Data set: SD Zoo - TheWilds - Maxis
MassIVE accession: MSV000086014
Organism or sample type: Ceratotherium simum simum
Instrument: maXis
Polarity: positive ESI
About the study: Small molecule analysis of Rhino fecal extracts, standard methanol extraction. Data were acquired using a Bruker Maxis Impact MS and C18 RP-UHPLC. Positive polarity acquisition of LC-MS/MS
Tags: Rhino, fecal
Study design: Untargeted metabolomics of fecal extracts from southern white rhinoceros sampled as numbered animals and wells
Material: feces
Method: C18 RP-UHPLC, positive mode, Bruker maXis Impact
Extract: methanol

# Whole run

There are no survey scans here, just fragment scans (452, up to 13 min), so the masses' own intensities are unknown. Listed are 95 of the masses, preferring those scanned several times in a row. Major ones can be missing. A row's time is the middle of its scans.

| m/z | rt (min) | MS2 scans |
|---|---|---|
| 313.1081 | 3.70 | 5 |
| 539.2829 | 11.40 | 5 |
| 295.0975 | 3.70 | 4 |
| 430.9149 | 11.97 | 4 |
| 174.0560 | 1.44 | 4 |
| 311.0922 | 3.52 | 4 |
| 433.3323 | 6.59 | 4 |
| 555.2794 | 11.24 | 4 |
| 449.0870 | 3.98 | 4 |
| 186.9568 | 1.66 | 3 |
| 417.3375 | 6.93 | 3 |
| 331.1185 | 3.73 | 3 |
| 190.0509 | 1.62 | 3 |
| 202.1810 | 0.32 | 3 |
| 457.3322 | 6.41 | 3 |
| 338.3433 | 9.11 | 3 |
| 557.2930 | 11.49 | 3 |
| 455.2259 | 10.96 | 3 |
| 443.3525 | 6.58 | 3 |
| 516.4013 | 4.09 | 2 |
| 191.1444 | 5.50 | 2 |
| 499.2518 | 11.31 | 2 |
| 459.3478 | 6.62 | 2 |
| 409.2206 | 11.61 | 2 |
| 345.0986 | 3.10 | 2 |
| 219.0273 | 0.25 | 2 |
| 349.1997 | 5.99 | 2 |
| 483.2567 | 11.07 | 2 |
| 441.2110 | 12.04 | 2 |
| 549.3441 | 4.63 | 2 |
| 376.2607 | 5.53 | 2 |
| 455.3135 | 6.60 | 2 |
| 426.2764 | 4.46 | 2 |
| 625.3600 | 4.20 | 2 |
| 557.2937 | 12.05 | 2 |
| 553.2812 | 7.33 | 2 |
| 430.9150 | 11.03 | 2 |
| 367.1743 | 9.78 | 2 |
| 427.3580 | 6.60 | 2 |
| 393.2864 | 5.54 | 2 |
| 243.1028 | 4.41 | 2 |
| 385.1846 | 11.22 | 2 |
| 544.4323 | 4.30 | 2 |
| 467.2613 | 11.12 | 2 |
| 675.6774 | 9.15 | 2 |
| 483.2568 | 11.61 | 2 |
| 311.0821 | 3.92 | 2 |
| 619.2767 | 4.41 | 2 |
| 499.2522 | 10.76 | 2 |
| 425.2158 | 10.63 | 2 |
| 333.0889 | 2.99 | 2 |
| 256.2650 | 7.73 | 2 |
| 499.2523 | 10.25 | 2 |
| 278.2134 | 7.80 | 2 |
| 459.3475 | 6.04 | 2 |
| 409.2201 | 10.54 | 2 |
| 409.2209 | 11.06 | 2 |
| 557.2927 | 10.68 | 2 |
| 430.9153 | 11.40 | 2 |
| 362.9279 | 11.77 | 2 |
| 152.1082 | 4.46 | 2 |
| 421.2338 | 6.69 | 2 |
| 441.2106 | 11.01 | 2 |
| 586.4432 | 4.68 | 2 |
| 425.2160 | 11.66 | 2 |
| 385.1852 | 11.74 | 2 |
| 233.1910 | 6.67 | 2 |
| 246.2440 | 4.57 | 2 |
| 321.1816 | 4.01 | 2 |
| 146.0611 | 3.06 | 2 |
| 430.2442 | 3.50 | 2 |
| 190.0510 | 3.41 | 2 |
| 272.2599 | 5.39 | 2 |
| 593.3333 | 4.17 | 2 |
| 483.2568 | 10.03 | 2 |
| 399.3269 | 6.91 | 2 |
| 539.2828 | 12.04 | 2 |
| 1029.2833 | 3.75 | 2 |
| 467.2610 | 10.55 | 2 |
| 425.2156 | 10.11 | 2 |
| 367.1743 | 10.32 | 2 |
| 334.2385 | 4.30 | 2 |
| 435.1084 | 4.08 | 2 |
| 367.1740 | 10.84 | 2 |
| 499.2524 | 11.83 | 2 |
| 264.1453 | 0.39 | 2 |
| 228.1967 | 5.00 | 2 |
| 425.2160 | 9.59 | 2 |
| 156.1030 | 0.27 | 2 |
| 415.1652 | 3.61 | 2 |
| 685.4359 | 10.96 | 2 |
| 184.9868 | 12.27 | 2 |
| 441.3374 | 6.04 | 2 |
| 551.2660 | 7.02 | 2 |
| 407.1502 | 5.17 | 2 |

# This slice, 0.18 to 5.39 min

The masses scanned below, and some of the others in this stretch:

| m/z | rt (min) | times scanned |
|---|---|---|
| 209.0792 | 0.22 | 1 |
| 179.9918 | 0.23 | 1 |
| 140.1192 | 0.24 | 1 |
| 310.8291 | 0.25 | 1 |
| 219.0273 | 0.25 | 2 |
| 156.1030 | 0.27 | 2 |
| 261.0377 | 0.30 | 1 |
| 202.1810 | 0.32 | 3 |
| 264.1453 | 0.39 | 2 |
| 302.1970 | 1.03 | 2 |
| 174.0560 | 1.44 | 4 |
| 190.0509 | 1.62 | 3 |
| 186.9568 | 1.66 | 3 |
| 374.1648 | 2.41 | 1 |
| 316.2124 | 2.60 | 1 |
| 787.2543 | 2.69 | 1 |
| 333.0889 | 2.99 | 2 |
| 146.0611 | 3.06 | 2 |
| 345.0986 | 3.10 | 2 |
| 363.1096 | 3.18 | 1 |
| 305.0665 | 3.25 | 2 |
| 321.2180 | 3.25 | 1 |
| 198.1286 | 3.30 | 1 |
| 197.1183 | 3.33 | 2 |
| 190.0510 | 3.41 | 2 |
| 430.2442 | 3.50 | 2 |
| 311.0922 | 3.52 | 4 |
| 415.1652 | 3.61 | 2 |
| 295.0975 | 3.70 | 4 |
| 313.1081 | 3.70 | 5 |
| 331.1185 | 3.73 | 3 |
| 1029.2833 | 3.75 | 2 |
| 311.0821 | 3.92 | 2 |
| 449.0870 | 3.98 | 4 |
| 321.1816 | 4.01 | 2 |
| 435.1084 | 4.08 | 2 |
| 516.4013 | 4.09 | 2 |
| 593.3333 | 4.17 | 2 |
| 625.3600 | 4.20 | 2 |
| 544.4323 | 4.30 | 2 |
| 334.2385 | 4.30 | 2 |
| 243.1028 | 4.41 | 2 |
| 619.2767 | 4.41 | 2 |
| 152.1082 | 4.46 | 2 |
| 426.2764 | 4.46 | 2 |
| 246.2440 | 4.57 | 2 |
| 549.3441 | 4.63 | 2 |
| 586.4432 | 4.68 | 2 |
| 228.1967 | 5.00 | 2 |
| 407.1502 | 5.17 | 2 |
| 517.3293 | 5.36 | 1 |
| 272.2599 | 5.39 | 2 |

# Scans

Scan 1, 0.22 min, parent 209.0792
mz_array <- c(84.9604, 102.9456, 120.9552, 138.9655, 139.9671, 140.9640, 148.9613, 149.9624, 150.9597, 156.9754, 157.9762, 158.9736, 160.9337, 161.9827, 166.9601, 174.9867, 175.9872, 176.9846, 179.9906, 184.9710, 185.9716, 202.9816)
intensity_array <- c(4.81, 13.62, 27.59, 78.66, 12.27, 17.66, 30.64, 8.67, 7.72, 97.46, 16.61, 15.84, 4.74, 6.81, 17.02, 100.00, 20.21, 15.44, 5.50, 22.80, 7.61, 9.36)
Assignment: Likely inorganic or metal-containing ion.

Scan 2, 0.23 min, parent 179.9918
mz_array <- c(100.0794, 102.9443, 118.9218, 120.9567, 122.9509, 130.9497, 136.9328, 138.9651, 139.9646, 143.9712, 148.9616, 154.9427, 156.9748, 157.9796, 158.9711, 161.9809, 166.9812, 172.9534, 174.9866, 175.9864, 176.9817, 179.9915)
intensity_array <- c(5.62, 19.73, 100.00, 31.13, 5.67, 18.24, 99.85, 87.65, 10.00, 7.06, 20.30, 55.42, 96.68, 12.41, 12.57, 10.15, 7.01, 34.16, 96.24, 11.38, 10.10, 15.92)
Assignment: Likely inorganic or metal-containing ion.

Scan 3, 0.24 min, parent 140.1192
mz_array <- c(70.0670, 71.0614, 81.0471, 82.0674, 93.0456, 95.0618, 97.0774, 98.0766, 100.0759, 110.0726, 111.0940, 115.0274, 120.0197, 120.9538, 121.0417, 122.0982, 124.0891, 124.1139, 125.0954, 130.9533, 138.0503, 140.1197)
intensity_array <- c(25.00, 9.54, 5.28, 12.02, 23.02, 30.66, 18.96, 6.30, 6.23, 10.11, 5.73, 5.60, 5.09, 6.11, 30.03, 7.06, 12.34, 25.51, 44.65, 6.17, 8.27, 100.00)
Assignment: Tentative composition C7H14N3+.
Peak formulas, by exact mass: 70.0670: C4H8N+ (C3H6N2 lost) | 71.0614: C3H7N2+ (C4H7N lost) | 81.0471: C4H5N2+ (C3H9N lost) | 82.0674: C5H8N+ (C2H6N2 lost) | 95.0618: C5H7N2+ (C2H7N lost) | 97.0774: C5H9N2+ (C2H5N lost) | 110.0726: C5H8N3+ (C2H6 lost) | 111.0940: C6H11N2+ (CH3N lost) | 124.0891: C6H10N3+ (CH4 lost) | 140.1197: C7H14N3+ (precursor)
Candidates for C7H13N3 [M+H]+, with the chance of each: 3-imino-1-N,1-N,2-N,2-N-tetramethylcyclopropene-1,2-diamine, CN(C)c1c(N(C)C)c1=N 0.17 | something else 0.83

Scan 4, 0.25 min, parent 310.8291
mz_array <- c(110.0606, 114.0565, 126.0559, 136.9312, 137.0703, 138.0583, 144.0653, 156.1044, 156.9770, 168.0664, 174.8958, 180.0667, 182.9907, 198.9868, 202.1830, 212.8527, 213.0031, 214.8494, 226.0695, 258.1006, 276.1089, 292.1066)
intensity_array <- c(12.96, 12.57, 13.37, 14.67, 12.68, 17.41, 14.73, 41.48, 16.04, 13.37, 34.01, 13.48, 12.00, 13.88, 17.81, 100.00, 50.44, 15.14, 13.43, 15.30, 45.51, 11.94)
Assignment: Likely inorganic or metal-containing ion. This scan alone may not settle the call.

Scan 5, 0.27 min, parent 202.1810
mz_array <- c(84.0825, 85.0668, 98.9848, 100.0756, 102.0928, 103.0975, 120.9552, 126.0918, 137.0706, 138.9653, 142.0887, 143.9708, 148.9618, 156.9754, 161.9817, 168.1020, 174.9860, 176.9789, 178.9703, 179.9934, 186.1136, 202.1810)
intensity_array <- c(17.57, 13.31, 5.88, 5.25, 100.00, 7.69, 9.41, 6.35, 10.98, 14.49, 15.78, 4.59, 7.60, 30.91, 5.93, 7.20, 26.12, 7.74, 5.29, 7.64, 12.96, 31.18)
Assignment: [M+H]+ of C11H23NO2; best candidate, uncertain: 4-Hydroxy-1-(2-hydroxyethyl)-2,2,6,6-tetramethylpiperidine, CC1(C)CC(O)CC(C)(C)N1CCO.
Peak formulas, by exact mass: 84.0825: C5H10N+ | 85.0668: C5H9O+ | 100.0756: C5H10NO+ | 102.0928: C5H12NO+ | 202.1810: C11H24NO2+ (precursor)
Candidates for C11H23NO2 [M+H]+, with the chance of each: 4-Hydroxy-1-(2-hydroxyethyl)-2,2,6,6-tetramethylpiperidine, CC1(C)CC(O)CC(C)(C)N1CCO 0.51 | 1-(2-hydroxyethyl)-2,2,5,5-tetramethylpiperidin-4-ol, CC1(C)CN(CCO)C(C)(C)CC1O 0.03 | something else 0.46

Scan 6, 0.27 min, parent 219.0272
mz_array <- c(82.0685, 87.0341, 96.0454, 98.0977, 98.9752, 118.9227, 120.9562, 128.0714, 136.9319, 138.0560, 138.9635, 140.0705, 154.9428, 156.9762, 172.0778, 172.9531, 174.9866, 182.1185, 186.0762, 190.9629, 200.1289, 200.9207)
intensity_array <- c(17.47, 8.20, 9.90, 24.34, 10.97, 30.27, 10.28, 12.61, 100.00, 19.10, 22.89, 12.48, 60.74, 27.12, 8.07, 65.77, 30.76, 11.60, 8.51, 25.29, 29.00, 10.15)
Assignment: Likely inorganic or metal-containing ion.

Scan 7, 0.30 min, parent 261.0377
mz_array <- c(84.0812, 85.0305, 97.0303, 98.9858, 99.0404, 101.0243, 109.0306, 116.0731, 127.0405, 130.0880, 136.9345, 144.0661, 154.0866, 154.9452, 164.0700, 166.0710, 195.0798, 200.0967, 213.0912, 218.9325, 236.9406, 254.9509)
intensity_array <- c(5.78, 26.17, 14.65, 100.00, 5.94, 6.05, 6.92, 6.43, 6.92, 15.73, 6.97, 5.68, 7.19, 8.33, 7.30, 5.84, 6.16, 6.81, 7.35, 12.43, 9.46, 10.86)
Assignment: C6H14O9P+; most likely C6H13O9P as [M+H]+. No structure assigned.
Peak formulas, by exact mass: 85.0305: C4H5O2+ | 97.0303: C5H5O2+ | 98.9858: H4O4P+ | 101.0243: C4H5O3+ | 109.0306: C6H5O2+ | 127.0405: C6H7O3+
Candidates for C6H13O9P [M+H]+, with the chance of each: fructose 1-phosphate, O=C(COP(=O)(O)O)C(O)C(O)C(O)CO 0.10 | something else 0.90

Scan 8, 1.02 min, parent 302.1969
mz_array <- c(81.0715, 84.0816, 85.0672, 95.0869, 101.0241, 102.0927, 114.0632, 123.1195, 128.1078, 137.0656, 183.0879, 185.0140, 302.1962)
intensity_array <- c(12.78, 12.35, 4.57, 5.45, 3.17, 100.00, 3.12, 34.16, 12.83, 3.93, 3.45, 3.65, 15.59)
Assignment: [M+H]+ of C15H27NO5; best candidate, uncertain: CC1(C)CC(OC(=O)CCC(=O)O)CC(C)(C)N1CCO.
Peak formulas, by exact mass: 81.0715: C6H9+ | 84.0816: C5H10N+ | 85.0672: C5H9O+ | 95.0869: C7H11+ | 102.0927: C5H12NO+ | 123.1195: C9H15+ | 128.1078: C7H14NO+ | 302.1962: C15H28NO5+ (precursor)
Candidates for C15H27NO5 [M+H]+, with the chance of each: CC1(C)CC(OC(=O)CCC(=O)O)CC(C)(C)N1CCO 0.64 | CC1(C)CC(O)CC(C)(C)N1CCOC(=O)CCC(=O)O 0.05 | CCON1C(C)(C)CC(OC(=O)CCC(=O)O)CC1(C)C 0.04 | CC(O)N1C(C)(C)CC(OC(=O)CCC(=O)O)CC1(C)C 0.03 | something else 0.24

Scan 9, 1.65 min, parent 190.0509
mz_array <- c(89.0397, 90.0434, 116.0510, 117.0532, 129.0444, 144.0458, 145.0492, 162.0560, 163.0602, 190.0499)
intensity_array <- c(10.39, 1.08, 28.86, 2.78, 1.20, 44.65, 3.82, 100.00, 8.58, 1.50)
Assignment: [M+H]+ of C10H7NO3; a weak lead is Kynurenic acid, O=C(O)c1cc(=O)c2ccccc2[nH]1 or something close to it. Class: Quinolines and derivatives.
Peak formulas, by exact mass: 89.0397: C7H5+ | 116.0510: C8H6N+ (C2H2O3 lost) | 144.0458: C9H6NO+ (CH2O2 lost) | 162.0560: C9H8NO2+ (CO lost) | 190.0499: C10H8NO3+ (precursor)
Candidates for C10H7NO3 [M+H]+, with the chance of each: Kynurenic acid, O=C(O)c1cc(=O)c2ccccc2[nH]1 0.46 | 8-hydroxy-2-quinolinecarboxylic acid, O=C(O)c1ccc2cccc(O)c2n1 0.05 | something else 0.49

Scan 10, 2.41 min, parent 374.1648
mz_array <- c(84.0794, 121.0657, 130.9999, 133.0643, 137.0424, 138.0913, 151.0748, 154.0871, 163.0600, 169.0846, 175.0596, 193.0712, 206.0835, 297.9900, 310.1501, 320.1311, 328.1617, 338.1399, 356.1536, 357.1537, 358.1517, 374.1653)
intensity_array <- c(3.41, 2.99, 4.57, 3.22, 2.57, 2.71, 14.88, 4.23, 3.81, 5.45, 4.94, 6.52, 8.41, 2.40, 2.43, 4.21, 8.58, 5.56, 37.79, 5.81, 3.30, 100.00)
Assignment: C17H28NO6S+; most likely C17H27NO6S as [M+H]+. No structure assigned.
Peak formulas, by exact mass: 121.0657: C8H9O+ | 130.9999: C4H3O5+ | 133.0643: C9H9O+ | 137.0424: C8H9S+ | 138.0913: C8H12NO+ | 151.0748: C9H11O2+ | 154.0871: C8H12NO2+ | 206.0835: C11H12NO3+ | 310.1501: C16H24NO3S+ (CH2O2 + H2O lost) | 328.1617: C16H26NO4S+ (CH2O2 lost) | 356.1536: C17H26NO5S+ (H2O lost) | 374.1653: C17H28NO6S+ (precursor)

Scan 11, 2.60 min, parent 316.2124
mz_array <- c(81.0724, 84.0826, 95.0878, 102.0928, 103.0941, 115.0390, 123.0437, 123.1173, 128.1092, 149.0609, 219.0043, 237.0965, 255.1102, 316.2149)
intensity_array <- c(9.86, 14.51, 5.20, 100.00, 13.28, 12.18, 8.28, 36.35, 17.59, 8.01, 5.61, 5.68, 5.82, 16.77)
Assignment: C16H30NO5+; most likely C16H29NO5 as [M+H]+. No structure assigned. Class: Fatty Acyls.
Peak formulas, by exact mass: 81.0724: C6H9+ | 84.0826: C5H10N+ | 95.0878: C7H11+ | 102.0928: C5H12NO+ | 115.0390: C5H7O3+ | 123.1173: C9H15+ | 128.1092: C7H14NO+ | 149.0609: C9H9O2+ | 316.2149: C16H30NO5+ (precursor)
Candidates for C16H29NO5 [M+H]+, with the chance of each: COC(=O)CCC(=O)OCCN1C(C)(C)CC(O)CC1(C)C 0.11 | CC1(C)CC(OC(=O)CCCC(=O)O)CC(C)(C)N1CCO (in silico) 0.03 | COC(=O)CCC(=O)OC1CC(C)(C)N(CCO)C(C)(C)C1 (in silico) 0.03 | something else 0.83

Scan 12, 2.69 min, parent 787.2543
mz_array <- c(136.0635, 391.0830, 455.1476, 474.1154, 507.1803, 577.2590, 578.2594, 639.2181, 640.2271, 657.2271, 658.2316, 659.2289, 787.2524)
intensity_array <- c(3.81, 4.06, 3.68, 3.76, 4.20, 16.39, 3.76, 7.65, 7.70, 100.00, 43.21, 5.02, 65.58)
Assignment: Tentative composition C31H44N6O16P+.

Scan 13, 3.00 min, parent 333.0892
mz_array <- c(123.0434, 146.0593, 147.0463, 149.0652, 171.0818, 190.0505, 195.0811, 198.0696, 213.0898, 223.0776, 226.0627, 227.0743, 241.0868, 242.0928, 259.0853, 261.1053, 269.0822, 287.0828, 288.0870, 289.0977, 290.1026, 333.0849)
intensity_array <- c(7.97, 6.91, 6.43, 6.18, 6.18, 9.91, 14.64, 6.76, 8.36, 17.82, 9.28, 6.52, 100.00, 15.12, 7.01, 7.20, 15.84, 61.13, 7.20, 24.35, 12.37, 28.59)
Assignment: C19H13N2O4+; most likely C19H12N2O4 as [M+H]+. No structure assigned.

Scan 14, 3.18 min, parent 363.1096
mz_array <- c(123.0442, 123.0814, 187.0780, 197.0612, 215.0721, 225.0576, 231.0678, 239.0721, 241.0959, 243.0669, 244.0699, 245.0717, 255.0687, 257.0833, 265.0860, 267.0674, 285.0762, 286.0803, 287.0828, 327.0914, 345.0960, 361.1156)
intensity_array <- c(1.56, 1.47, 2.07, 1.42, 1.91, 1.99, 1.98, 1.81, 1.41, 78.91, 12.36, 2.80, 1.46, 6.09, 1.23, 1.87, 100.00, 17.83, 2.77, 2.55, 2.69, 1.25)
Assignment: C18H19O8+; most likely C18H18O8 as [M+H]+. No structure assigned.
Peak formulas, by exact mass: 243.0669: C14H11O4+ | 257.0833: C15H13O4+ | 285.0762: C16H13O5+ (C2H6O3 lost)

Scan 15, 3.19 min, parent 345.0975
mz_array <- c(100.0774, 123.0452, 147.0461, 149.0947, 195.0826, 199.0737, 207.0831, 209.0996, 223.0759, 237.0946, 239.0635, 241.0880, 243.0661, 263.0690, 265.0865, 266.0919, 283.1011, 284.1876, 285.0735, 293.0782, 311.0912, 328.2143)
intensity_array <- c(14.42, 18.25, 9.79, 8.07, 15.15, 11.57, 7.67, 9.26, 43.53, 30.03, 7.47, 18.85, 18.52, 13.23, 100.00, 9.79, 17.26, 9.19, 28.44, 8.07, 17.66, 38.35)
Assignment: Tentative composition C18H17O7+.
Peak formulas, by exact mass: 147.0461: C9H7O2+ | 195.0826: C14H11O+ | 207.0831: C15H11O+ | 209.0996: C15H13O+ | 223.0759: C15H11O2+ | 237.0946: C16H13O2+ | 241.0880: C15H13O3+ | 243.0661: C14H11O4+ | 265.0865: C17H13O3+ (CH4O4 lost) | 283.1011: C17H15O4+ (CH2O3 lost)

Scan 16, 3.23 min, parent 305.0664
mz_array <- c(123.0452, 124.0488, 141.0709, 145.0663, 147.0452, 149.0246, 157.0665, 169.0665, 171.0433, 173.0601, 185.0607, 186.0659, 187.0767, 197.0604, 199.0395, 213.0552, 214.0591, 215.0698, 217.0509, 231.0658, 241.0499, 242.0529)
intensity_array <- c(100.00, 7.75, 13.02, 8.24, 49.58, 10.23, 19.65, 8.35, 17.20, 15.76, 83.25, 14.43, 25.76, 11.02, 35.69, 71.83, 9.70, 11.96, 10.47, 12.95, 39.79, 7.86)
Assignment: C15H13O7+; most likely C15H12O7 as [M+H]+. No structure assigned.
Peak formulas, by exact mass: 141.0709: C11H9+ | 145.0663: C10H9O+ | 147.0452: C9H7O2+ | 149.0246: C8H5O3+ | 157.0665: C11H9O+ | 169.0665: C12H9O+ | 171.0433: C11H7O2+ | 173.0601: C11H9O2+ | 185.0607: C12H9O2+ | 187.0767: C12H11O2+ | 197.0604: C13H9O2+ | 199.0395: C12H7O3+ | 213.0552: C13H9O3+ (C2H4O4 lost) | 215.0698: C13H11O3+ (C2H2O4 lost) | 217.0509: C12H9O4+ (C3H4O3 lost) | 231.0658: C13H11O4+ (C2H2O3 lost) | 241.0499: C14H9O4+ (CH2O2 + H2O lost)
Candidates for C15H12O7 [M+H]+, with the chance of each: Pratenol B, O=C(O)C=C(C(=O)CC(=O)O)C1=Cc2ccc(O)cc2OC1 0.10 | something else 0.90

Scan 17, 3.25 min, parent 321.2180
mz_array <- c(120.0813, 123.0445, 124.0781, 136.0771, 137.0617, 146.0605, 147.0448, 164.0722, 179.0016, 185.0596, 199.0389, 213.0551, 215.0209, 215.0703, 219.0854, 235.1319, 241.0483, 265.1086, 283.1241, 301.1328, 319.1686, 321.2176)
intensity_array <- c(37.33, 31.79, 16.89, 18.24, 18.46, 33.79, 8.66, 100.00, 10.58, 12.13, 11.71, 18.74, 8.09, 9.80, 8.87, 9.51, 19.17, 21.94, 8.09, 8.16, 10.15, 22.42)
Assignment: Tentative composition C18H29N2O3+.
Peak formulas, by exact mass: 120.0813: C8H10N+ | 124.0781: C7H10NO+ | 136.0771: C8H10NO+ | 146.0605: C9H8NO+ | 147.0448: C9H7O2+ | 164.0722: C9H10NO2+ | 235.1319: C14H19O3+ (C4H10N2 lost) | 321.2176: C18H29N2O3+ (precursor)

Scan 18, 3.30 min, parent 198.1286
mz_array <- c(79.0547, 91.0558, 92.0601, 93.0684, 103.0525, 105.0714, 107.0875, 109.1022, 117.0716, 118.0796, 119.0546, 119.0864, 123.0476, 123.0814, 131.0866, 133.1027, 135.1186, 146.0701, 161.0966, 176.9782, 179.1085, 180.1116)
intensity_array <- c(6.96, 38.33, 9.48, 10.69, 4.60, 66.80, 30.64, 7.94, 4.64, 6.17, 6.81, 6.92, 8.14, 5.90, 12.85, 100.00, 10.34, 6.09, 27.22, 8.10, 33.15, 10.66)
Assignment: Ranked ion formulas (unconfirmed): C14H16N+ 0.80. Top candidate: [M+H]+ of C14H15N. Assuming C14H16N+: assigned ions: 133.1027 C10H13+, 131.0866 C10H11+, 119.0864 C9H11+, 117.0716 C9H9+, 109.1022 C8H13+, 107.0875 C8H11+, 105.0714 C8H9+, 91.0558 C7H7+, 79.0547 C6H7+.

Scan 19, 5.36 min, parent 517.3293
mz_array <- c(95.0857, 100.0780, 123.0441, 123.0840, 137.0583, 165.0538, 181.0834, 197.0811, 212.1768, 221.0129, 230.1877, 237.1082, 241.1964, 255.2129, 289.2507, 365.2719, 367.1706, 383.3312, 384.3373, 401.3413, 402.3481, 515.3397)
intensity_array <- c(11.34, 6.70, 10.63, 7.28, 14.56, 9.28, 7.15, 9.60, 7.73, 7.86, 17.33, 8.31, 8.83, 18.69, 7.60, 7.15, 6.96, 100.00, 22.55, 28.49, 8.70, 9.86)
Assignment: C27H50O7P+; most likely C27H49O7P as [M+H]+. No structure assigned.

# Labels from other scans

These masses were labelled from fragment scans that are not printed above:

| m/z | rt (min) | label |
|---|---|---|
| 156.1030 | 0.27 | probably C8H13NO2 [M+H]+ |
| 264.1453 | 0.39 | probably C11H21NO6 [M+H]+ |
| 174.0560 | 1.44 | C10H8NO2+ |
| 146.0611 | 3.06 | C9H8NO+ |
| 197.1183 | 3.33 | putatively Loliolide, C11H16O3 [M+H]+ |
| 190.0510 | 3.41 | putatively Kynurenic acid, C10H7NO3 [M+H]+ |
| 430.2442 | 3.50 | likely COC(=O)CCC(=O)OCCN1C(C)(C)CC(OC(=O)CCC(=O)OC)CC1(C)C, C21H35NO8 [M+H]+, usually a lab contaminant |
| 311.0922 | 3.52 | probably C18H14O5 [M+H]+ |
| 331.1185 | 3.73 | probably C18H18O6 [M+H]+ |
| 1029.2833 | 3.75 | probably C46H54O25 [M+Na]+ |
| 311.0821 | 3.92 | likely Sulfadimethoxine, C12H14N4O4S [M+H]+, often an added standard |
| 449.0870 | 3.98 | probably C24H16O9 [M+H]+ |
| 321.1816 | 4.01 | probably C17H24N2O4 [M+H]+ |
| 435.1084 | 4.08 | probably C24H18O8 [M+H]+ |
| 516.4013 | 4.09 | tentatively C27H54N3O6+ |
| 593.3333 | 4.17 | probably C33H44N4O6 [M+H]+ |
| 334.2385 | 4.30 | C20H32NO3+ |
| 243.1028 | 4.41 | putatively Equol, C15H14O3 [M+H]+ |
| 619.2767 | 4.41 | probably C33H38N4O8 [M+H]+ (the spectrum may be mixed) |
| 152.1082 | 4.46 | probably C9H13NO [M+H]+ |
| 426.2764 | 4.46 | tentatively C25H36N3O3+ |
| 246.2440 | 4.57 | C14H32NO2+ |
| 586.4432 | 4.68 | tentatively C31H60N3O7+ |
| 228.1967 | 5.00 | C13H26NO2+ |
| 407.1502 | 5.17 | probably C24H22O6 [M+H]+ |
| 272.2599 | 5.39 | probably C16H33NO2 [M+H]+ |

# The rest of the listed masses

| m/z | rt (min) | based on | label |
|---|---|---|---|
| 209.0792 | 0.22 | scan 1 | probably an inorganic or metal-containing ion |
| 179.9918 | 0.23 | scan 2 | probably an inorganic or metal-containing ion |
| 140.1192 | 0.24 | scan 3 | tentatively C7H14N3+ |
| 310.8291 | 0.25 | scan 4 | probably an inorganic or metal-containing ion |
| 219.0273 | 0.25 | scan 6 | probably an inorganic or metal-containing ion |
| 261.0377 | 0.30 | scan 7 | probably C6H13O9P [M+H]+ |
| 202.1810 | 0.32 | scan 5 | tentatively 4-Hydroxy-1-(2-hydroxyethyl)-2,2,6,6-tetramethylpiperidine, C11H23NO2 [M+H]+, usually a lab contaminant |
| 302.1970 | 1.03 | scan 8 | tentatively CC1(C)CC(OC(=O)CCC(=O)O)CC(C)(C)N1CCO, C15H27NO5 [M+H]+, usually a lab contaminant |
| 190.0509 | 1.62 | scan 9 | tentatively Kynurenic acid or an isomer, C10H7NO3 [M+H]+ |
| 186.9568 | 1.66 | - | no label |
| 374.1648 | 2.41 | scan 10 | probably C17H27NO6S [M+H]+ |
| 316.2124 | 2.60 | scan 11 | probably C16H29NO5 [M+H]+ |
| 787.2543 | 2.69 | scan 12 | tentatively C31H44N6O16P+ |
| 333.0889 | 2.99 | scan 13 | probably C19H12N2O4 [M+H]+ |
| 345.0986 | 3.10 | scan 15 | tentatively C18H17O7+ |
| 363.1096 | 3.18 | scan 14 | probably C18H18O8 [M+H]+ |
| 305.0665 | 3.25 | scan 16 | probably C15H12O7 [M+H]+ |
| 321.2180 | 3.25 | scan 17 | tentatively C18H29N2O3+ |
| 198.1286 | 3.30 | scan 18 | no label |
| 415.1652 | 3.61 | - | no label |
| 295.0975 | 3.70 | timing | probably [M+H-2H2O]+ of the molecule that gives 331.1185 (C18H18O6) |
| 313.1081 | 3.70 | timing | probably [M+H-H2O]+ of the molecule that gives 331.1185 (C18H18O6) |
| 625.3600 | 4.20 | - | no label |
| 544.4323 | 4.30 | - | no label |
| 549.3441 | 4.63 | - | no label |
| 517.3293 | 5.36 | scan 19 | probably C27H49O7P [M+H]+ |

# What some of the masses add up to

- At 3.73 min, 3 masses probably come from one molecule, C18H18O6: 331.1185 [M+H]+, 313.1081 [M+H-H2O]+ and 295.0975 [M+H-2H2O]+.